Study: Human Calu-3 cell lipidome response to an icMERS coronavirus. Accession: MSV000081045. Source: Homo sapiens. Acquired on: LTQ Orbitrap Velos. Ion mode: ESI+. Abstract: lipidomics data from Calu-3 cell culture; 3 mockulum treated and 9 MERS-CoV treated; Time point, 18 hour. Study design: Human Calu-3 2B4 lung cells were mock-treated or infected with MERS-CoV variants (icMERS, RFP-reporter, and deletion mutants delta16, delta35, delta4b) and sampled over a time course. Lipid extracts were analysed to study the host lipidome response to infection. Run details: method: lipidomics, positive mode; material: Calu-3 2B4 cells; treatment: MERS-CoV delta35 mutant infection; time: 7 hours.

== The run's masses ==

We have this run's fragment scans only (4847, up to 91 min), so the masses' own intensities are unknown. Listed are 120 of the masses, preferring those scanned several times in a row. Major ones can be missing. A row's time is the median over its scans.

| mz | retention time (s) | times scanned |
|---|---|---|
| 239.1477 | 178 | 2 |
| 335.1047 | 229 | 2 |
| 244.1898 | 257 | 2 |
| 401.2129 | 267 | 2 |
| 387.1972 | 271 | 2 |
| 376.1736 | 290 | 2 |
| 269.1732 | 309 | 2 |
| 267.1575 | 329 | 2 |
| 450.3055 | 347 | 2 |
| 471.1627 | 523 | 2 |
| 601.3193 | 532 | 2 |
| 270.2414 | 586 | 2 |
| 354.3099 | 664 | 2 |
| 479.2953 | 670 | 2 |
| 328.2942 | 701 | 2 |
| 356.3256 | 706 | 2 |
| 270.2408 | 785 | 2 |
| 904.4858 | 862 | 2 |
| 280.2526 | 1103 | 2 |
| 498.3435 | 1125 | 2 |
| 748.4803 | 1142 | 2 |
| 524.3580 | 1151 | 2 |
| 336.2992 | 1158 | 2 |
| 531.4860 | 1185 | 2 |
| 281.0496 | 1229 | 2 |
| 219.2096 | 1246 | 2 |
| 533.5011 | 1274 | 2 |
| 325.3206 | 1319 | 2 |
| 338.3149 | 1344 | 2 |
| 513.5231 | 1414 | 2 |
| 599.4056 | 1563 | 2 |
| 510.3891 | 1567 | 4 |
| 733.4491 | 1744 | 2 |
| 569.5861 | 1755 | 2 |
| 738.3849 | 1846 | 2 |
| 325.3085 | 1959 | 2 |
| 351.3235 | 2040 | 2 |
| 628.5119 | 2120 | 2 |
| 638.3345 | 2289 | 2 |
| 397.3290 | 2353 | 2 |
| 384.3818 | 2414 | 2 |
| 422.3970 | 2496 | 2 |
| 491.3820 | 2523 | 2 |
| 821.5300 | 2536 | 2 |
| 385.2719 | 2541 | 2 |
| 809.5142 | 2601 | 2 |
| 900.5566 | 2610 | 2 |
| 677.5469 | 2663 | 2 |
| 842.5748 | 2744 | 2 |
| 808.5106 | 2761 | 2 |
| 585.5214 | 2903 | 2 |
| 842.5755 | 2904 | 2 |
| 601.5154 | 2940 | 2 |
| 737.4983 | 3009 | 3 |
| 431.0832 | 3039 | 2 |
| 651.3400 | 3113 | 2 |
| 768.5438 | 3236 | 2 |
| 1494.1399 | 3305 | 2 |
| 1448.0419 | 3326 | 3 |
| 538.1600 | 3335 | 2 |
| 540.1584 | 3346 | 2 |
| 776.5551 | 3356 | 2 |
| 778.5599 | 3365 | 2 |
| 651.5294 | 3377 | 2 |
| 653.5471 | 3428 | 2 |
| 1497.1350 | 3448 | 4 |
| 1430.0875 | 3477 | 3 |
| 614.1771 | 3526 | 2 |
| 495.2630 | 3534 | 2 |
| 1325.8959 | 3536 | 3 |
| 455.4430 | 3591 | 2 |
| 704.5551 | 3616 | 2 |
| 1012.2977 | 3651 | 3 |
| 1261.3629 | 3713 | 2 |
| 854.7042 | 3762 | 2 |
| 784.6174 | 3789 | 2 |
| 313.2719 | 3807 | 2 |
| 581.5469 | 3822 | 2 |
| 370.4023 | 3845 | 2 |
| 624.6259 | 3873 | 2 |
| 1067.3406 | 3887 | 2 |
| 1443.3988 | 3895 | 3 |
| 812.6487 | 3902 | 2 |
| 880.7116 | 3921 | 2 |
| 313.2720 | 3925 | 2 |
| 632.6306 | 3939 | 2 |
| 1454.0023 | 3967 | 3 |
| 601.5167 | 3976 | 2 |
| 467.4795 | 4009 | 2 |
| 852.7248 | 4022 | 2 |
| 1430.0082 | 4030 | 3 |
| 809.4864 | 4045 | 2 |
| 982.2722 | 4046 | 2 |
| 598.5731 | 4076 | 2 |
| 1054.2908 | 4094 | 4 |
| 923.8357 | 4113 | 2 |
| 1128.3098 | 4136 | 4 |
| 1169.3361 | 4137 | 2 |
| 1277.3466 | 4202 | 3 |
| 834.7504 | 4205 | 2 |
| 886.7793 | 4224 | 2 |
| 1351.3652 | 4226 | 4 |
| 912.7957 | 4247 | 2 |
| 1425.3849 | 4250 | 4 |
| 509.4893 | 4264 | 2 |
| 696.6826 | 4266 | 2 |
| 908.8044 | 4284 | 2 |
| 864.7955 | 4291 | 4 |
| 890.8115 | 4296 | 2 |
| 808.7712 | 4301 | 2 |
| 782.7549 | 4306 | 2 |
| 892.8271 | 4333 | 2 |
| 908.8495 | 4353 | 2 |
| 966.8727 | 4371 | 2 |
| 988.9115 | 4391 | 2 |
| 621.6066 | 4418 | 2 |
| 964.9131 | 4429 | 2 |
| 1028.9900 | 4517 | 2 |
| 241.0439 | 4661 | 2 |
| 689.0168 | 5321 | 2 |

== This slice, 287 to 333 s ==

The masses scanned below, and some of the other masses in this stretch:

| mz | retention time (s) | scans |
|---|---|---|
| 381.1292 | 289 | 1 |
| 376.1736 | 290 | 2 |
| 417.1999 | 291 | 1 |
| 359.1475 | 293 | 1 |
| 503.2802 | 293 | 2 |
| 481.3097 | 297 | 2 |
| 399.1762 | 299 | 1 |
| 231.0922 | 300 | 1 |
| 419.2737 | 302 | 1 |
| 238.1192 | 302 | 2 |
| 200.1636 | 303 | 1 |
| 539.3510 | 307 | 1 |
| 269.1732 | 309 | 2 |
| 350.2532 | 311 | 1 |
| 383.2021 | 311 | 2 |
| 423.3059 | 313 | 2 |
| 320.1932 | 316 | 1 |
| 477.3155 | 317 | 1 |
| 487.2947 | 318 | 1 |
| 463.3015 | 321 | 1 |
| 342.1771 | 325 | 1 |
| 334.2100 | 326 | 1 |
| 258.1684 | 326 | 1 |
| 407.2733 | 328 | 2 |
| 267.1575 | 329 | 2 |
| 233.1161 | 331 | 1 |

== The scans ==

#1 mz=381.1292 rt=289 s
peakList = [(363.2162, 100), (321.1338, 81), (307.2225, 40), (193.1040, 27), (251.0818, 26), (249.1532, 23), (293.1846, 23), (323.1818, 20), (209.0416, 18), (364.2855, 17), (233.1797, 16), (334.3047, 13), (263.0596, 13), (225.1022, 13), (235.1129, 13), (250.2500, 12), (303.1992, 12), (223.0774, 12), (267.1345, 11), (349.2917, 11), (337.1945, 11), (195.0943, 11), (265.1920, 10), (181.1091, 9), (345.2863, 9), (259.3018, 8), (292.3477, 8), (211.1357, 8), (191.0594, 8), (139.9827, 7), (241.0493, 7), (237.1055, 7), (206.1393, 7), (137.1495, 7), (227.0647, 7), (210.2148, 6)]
Tentative composition C20H22NaO6+.

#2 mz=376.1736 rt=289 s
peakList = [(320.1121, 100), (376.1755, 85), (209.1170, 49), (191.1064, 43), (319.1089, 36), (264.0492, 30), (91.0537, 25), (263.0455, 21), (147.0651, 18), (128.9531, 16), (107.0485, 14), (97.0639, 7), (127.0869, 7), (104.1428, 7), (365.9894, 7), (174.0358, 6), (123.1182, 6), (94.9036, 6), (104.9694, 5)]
Tentative composition C20H26NO6+. A better scan would help confirm this.
Peaks:
  376.1755 = C20H26NO6+ precursor
  320.1121 = C16H18NO6+
  264.0492 = C12H10NO6+
  209.1170 = C12H17O3+
  191.1064 = C12H15O2+
  147.0651 = C6H11O4+
  107.0485 = C7H7O+
  97.0639 = C6H9O+
  91.0537 = C7H7+

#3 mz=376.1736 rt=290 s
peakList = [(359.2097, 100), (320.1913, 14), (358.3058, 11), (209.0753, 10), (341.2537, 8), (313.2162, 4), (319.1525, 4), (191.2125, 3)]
Tentative composition C20H26NO6+. A better scan would help confirm this. Some main peaks are unassigned, so the spectrum may be mixed.

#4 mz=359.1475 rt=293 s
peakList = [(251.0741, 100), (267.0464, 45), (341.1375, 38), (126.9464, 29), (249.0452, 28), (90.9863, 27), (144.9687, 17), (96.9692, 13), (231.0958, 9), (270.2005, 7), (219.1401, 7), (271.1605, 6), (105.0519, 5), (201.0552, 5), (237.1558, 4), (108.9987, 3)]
The ion is C20H23O6+. A better scan would help confirm this. Some main peaks are unassigned, so the spectrum may be mixed.

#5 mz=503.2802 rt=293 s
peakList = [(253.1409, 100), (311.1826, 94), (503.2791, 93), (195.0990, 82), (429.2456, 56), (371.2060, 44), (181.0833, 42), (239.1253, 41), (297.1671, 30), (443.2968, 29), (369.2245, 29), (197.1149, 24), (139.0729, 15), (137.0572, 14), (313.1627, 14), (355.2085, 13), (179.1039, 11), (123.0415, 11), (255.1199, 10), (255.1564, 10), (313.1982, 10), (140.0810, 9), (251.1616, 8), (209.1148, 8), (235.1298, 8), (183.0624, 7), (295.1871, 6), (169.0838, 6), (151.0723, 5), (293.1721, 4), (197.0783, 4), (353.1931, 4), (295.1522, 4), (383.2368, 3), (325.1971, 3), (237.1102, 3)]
Fragments with one fitting formula: 140.0810 C6H10N3O+. Tentative formulas, best first: C23H44NaO10+ 0.19.

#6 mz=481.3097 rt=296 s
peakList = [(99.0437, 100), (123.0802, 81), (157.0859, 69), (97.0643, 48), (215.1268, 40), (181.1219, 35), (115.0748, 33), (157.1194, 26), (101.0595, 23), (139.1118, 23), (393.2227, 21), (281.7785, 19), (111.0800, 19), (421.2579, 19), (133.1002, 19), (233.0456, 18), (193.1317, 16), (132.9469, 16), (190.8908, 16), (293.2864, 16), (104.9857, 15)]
Fragments with one fitting formula: 157.0859 C8H13O3+, 139.1118 C9H15O+, 123.0802 C8H11O+, 111.0800 C7H11O+, 101.0595 C5H9O2+, 99.0437 C5H7O2+.

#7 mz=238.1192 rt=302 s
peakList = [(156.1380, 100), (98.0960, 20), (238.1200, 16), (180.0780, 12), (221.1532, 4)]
The ion is C11H21KNO2+. Another ion of the same compound would help confirm this.
Peaks:
  238.1200 = C11H21KNO2+ precursor
  180.0780 = C8H15KNO+
  156.1380 = C9H18NO+
  98.0960 = C6H12N+

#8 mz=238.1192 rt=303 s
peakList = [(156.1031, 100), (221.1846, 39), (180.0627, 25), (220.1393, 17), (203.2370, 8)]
The ion is C11H21KNO2+. Another ion of the same compound would help confirm this.

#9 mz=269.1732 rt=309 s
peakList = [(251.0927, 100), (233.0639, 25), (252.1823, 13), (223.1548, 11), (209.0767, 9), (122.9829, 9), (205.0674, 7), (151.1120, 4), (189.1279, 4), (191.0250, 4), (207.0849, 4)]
The ion is C15H25O4+. A better scan would help confirm this. Some main peaks are unassigned, so the spectrum may be mixed.

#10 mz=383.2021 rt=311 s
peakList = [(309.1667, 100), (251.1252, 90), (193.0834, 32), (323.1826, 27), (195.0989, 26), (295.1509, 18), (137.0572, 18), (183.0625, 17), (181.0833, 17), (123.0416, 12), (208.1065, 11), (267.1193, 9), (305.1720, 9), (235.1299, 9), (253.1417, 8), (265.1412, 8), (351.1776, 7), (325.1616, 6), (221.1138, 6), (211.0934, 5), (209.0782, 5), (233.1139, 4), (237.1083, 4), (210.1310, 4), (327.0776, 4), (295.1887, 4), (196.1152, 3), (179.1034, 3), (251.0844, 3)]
Neutral losses: C2H4O2 to 323.1826. Tentative formulas, best first: C18H32NaO7+ 0.26.

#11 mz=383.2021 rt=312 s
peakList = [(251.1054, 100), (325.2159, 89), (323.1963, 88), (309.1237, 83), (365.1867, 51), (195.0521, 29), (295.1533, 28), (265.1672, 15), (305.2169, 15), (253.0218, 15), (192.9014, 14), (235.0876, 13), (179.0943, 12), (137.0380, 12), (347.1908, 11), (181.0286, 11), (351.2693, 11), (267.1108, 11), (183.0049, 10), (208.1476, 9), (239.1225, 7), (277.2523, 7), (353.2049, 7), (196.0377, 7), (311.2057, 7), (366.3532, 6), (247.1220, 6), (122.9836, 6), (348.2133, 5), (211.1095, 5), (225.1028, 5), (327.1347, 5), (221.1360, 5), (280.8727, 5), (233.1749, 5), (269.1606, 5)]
Tentative composition C18H32NaO7+. A better scan would help confirm this. Some main peaks are unassigned, so the spectrum may be mixed.

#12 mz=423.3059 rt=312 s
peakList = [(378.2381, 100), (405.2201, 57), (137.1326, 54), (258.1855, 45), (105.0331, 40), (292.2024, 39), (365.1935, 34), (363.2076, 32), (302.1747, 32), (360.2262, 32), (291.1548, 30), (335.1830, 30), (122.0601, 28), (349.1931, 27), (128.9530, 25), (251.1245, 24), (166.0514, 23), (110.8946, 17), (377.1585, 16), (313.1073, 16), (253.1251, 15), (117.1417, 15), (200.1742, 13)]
Fragments with one fitting formula: 137.1326 C10H17+, 122.0601 C7H8NO+.

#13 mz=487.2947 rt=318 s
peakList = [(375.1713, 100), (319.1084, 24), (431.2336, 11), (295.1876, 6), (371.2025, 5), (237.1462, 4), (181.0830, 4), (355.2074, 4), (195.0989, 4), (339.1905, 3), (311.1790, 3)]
C29H44O4P+; most likely C29H43O4P as [M+H]+. No structure assigned. A better scan would help confirm this.
Ranked candidates for C29H43O4P [M+H]+:
  CC(C)(C)c1cc2c(c(C(C)(C)C)c1)OP(=O)(O)Oc1c(cc(C(C)(C)C)cc1C(C)(C)C)C2, p=0.43
  CC(C)(C)c1ccc2c(C(C)(C)C)c1Cc1c(C(C)(C)C)ccc(c1C(C)(C)C)OP(=O)(O)O2, p=0.03
  COP1(=O)Oc2c(cc(C(C)(C)C)cc2C(C)(C)C)-c2cc(C(C)(C)C)cc(C(C)(C)C)c2O1, p=0.03
  CC(C)(C)c1cc2c(c(C(C)(C)C)c1)Cc1c(cc(C(C)(C)C)cc1C(C)(C)C)OP(=O)(O)O2, p=0.03
  not listed, p=0.48
Peaks:
  431.2336 = C25H36O4P+
  375.1713 = C21H28O4P+
  319.1084 = C17H20O4P+

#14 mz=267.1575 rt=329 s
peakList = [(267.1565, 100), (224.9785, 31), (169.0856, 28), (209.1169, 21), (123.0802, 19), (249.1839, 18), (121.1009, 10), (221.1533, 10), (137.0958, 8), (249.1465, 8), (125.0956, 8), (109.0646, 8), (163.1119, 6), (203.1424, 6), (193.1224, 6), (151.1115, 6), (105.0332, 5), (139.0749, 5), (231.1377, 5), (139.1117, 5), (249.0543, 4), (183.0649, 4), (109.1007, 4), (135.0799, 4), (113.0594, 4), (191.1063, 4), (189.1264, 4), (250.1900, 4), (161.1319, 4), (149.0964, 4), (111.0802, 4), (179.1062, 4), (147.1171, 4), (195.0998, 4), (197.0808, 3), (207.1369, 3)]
Neutral losses: 2 H2O to 231.1377, CH2O2 to 221.1533, CH2O2 + H2O to 203.1424, C6H10O4 to 121.1009. Fragments with one fitting formula: 163.1119 C11H15O+, 161.1319 C12H17+, 151.1115 C10H15O+, 149.0964 C10H13O+, 147.1171 C11H15+, 139.1117 C9H15O+, 137.0958 C9H13O+, 125.0956 C8H13O+, 123.0802 C8H11O+, 121.1009 C9H13+, 113.0594 C6H9O2+, 111.0802 C7H11O+, 109.1007 C8H13+, 109.0646 C7H9O+.

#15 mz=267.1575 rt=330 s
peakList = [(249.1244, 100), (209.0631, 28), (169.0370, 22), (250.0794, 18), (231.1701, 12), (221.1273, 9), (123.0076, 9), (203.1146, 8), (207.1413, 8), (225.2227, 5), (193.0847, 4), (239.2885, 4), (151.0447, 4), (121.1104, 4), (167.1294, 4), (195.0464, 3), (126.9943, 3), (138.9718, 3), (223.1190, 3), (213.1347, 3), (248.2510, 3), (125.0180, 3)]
The ion is C15H23O4+. A better scan would help confirm this. Some main peaks are unassigned, so the spectrum may be mixed.

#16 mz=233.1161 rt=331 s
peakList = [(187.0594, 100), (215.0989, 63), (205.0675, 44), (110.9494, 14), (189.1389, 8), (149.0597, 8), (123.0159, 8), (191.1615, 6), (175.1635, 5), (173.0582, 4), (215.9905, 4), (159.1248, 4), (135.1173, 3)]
The ion is C14H17O3+. A better scan would help confirm this. Some main peaks are unassigned, so the spectrum may be mixed.

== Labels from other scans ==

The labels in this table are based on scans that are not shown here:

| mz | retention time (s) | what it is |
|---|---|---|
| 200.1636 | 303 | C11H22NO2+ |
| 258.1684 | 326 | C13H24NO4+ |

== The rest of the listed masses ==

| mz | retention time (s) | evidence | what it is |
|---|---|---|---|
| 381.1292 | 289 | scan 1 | tentatively C20H22NaO6+ |
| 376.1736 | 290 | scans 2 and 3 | tentatively C20H26NO6+ |
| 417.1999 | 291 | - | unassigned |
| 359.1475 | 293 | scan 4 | probably C20H23O6+ (the spectrum may be mixed) |
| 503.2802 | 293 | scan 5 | unassigned |
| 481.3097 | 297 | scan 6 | unassigned |
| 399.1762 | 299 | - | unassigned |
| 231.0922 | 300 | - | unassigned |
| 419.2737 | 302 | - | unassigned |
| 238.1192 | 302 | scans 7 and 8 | probably C11H21KNO2+ |
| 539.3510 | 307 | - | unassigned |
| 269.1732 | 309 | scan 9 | probably C15H25O4+ (the spectrum may be mixed) |
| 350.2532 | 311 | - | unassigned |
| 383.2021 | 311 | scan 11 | tentatively C18H32NaO7+ (the spectrum may be mixed) |
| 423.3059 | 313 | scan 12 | unassigned |
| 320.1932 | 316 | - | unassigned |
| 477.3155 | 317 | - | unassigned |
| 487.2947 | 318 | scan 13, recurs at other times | probably C29H43O4P [M+H]+ (perhaps background, or a peak's tail) |
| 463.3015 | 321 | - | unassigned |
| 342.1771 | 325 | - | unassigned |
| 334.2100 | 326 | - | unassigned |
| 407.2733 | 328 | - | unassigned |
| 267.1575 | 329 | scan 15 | probably C15H23O4+ (the spectrum may be mixed) |
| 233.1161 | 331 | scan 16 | probably C14H17O3+ (the spectrum may be mixed) |